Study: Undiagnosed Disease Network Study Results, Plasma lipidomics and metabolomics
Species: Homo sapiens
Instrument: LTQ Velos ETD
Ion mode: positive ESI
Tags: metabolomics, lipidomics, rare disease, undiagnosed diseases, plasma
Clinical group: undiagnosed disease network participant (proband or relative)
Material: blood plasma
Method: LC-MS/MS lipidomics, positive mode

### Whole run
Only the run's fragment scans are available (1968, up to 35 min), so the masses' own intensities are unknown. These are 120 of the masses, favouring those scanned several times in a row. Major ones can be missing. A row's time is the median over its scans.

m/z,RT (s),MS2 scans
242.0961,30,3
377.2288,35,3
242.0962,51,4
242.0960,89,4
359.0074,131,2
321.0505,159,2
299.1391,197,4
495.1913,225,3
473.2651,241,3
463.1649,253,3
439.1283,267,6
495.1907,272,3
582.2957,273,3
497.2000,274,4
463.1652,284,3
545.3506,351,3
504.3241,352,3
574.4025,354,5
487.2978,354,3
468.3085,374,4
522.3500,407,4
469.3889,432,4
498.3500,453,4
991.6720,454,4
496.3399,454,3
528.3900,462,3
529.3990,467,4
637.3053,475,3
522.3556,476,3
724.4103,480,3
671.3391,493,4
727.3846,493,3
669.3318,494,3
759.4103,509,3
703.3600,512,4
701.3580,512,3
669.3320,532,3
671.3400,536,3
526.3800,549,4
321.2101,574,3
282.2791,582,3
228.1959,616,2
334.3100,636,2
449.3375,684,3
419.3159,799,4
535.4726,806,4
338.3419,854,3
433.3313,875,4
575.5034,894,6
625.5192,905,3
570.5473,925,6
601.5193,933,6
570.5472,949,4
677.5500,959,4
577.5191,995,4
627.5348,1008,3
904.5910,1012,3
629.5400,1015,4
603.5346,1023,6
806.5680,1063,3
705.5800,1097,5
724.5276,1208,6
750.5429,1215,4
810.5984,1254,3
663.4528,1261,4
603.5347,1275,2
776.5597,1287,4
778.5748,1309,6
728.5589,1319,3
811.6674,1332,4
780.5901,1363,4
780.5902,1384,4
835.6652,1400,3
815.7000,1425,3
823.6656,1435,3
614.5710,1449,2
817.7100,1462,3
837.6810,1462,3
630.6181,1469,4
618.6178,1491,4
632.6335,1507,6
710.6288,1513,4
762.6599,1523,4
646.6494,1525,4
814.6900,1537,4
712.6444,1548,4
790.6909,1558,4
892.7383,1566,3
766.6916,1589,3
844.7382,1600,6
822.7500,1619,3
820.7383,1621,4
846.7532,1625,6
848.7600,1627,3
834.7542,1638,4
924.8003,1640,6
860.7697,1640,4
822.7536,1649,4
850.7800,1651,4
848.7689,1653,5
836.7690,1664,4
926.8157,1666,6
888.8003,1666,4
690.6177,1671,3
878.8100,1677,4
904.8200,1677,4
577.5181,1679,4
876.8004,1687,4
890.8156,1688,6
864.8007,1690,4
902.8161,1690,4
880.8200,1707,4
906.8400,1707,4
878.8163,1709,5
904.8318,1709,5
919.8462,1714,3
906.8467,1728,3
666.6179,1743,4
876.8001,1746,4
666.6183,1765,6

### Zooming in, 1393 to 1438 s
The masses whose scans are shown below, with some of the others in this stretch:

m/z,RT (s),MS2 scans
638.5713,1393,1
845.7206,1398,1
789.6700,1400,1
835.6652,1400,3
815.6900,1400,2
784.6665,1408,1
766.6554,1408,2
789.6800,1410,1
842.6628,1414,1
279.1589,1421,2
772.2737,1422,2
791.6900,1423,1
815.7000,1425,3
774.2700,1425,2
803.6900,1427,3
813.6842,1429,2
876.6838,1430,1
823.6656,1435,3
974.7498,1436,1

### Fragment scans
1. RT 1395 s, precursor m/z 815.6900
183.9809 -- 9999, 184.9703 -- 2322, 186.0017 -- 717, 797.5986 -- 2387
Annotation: Tentative composition C47H94N2O6P+. The selected precursor is its M+2 isotope peak.

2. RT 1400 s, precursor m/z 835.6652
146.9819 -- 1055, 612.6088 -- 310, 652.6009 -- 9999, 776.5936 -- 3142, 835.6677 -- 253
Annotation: Lipid SM 42:2;O2 (C47H93N2O6P, [M+Na]+); chains and positions are not fixed.

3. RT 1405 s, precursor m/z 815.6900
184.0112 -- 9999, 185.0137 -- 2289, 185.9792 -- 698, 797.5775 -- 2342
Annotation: Tentative composition C47H94N2O6P+. The selected precursor is its M+2 isotope peak.

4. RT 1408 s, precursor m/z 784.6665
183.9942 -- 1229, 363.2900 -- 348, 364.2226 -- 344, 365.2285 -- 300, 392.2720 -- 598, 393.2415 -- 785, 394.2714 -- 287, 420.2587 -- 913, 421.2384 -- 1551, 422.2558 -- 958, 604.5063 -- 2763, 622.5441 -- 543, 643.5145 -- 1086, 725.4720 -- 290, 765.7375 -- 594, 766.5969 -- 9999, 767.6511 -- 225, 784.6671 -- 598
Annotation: Ion formula C46H90NO8+; adduct and structure open. A better scan would help confirm this. Some main peaks are unassigned, so the spectrum may be mixed.

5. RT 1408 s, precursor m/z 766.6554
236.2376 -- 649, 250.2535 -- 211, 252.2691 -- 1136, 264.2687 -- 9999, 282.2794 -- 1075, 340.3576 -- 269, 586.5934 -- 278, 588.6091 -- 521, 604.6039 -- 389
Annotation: Ion C46H88NO7+, likely [M+H-H2O]+ of C46H89NO8; structure open. Class: Sphingolipids.

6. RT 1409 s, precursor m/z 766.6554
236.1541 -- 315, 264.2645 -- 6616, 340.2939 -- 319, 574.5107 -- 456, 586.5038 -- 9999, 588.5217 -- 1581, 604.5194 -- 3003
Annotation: Ion C46H88NO7+, likely [M+H-H2O]+ of C46H89NO8; structure open.

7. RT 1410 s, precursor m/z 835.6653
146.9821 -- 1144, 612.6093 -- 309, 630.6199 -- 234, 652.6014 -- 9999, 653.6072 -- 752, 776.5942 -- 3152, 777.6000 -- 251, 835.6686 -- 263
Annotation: Lipid SM 42:2;O2 (C47H93N2O6P, [M+Na]+); chains and positions are not fixed.

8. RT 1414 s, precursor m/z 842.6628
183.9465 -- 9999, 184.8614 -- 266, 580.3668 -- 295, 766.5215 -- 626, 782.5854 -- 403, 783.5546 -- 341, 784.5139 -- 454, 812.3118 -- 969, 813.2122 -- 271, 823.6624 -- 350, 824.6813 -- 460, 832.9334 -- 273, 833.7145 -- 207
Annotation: Ion formula C48H93NO8P+; adduct and structure open. A better scan would help confirm this. Some main peaks are unassigned, so the spectrum may be mixed.

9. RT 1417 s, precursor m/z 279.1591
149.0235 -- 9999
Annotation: Ion C16H23O4+, likely [M+H]+ of C16H22O4; structure open. Class: Benzene and substituted derivatives.
Possible structures for C16H22O4 [M+H]+ (probability):
27% Dibutyl phthalate, CCCCOC(=O)c1ccccc1C(=O)OCCCC
7% Diisobutyl phthalate, CC(C)COC(=O)c1ccccc1C(=O)OCC(C)C
6% Octyl hydrogen phthalate, CCCCCCCCOC(=O)c1ccccc1C(=O)O
60% other

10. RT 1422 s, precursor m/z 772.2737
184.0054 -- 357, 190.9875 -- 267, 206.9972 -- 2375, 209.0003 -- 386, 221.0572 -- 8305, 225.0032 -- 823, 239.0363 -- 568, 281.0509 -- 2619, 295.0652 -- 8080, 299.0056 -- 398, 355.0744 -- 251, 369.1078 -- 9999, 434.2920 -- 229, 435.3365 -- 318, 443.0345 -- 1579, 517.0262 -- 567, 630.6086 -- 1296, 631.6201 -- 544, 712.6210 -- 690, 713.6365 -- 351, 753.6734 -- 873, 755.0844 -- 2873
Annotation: Likely siloxane background ion. A better scan would help confirm this.

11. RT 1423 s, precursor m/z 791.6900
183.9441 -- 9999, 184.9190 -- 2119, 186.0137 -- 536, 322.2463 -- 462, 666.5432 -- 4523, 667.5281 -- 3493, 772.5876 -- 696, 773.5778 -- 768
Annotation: Tentative composition C45H94N2O6P+. The selected precursor is its M+2 isotope peak.

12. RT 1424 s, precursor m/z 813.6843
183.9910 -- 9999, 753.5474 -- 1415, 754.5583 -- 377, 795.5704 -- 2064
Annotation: Tentative composition C47H94N2O6P+. A better scan would help confirm this.

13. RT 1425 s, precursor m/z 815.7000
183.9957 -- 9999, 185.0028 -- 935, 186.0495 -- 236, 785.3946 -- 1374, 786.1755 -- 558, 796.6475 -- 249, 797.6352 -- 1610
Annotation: Tentative composition C47H96N2O6P+. A better scan would help confirm this.

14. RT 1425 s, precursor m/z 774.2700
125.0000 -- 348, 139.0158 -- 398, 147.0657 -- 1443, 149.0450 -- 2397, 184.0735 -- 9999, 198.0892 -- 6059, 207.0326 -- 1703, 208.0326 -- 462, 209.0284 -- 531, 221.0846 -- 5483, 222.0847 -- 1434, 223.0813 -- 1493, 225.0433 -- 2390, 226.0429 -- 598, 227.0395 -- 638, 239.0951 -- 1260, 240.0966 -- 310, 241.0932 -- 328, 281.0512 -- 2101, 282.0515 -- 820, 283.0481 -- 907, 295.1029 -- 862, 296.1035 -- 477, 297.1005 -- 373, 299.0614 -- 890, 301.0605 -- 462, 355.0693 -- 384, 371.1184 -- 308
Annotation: Likely siloxane background ion.

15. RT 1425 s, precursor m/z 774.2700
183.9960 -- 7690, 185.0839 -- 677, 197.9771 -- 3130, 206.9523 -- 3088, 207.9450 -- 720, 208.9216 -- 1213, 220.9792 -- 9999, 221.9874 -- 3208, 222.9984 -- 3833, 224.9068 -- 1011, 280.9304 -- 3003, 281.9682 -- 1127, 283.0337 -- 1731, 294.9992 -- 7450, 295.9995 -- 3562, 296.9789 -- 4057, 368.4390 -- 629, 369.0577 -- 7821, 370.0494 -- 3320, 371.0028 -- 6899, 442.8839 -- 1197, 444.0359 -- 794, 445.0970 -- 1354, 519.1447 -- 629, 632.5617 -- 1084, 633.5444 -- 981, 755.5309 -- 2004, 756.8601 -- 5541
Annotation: Likely siloxane background ion. A better scan would help confirm this.

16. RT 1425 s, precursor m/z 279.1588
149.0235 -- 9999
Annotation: Ion C16H23O4+, likely [M+H]+ of C16H22O4; structure open. Class: Benzene and substituted derivatives.
Possible structures for C16H22O4 [M+H]+ (probability):
27% Dibutyl phthalate, CCCCOC(=O)c1ccccc1C(=O)OCCCC
7% Diisobutyl phthalate, CC(C)COC(=O)c1ccccc1C(=O)OCC(C)C
7% Octyl hydrogen phthalate, CCCCCCCCOC(=O)c1ccccc1C(=O)O
59% other

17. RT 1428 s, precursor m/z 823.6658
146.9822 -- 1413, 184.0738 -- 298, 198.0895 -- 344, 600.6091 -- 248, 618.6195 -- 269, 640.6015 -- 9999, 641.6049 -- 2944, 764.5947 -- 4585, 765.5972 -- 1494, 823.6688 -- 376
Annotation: Losses from the precursor: C3H9N to 764.5947. Ion C46H93N2NaO6P+, likely [M+Na]+ of C46H93N2O6P; structure open. Class: Sphingolipids.

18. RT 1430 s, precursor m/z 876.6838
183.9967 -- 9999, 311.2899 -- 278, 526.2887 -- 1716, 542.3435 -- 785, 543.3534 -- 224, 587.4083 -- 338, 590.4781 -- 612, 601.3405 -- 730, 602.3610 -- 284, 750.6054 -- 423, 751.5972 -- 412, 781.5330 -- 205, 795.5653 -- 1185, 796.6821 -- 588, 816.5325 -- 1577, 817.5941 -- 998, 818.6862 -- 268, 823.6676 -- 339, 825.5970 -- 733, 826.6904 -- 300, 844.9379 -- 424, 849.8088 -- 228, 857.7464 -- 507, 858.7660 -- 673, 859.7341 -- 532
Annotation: Tentative composition C52H95NO7P+. A better scan would help confirm this. Some main peaks are unassigned, so the spectrum may be mixed.

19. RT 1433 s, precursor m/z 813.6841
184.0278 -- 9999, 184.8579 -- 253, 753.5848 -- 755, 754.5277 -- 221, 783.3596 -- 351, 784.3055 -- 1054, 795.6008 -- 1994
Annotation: Ion C47H94N2O6P+, likely [M+H]+ of C47H93N2O6P; structure open. Class: Sphingolipids. A better scan would help confirm this.

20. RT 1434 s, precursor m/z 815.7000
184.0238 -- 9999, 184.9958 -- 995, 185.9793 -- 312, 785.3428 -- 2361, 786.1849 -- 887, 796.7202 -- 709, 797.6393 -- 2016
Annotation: Tentative composition C47H96N2O6P+.

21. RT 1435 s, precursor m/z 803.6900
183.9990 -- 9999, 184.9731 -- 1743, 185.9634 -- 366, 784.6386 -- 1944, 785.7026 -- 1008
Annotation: Tentative composition C46H94N2O6P+. The selected precursor is its M+2 isotope peak.

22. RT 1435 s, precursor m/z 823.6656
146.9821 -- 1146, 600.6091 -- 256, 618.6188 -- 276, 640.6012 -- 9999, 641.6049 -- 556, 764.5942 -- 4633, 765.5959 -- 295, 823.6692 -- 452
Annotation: Ion C46H93N2NaO6P+, likely [M+Na]+ of C46H93N2O6P; structure open. Class: Sphingolipids.

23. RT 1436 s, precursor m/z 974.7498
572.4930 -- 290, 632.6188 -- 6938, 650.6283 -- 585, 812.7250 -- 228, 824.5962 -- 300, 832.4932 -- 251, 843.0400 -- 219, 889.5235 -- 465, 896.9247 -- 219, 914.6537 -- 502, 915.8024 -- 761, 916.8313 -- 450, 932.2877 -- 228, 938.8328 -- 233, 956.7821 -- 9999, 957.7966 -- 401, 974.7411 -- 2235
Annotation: Tentative composition C54H104NO13+. A better scan would help confirm this.

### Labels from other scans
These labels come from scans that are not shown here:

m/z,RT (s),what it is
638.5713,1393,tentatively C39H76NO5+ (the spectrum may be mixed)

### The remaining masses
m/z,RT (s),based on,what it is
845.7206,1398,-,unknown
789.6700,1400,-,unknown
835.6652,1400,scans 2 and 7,"SM 42:2;O2, C47H93N2O6P [M+Na]+"
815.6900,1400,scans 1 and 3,perhaps an isotope peak of C47H94N2O6P+
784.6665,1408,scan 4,probably C46H90NO8+ (the spectrum may be mixed)
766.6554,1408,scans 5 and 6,probably C46H89NO8 [M+H-H2O]+
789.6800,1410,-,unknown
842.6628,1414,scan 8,probably C48H93NO8P+ (the spectrum may be mixed)
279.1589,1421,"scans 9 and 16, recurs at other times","probably C16H22O4 [M+H]+ (perhaps background, or a peak's tail)"
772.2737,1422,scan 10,probably a siloxane background ion
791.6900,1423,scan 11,perhaps an isotope peak of C45H94N2O6P+
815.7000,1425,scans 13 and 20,tentatively C47H96N2O6P+
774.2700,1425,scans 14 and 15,probably a siloxane background ion
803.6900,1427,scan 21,perhaps an isotope peak of C46H94N2O6P+
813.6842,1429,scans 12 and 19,probably C47H93N2O6P [M+H]+
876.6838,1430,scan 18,tentatively C52H95NO7P+ (the spectrum may be mixed)
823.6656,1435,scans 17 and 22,probably C46H93N2O6P [M+Na]+
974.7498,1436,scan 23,tentatively C54H104NO13+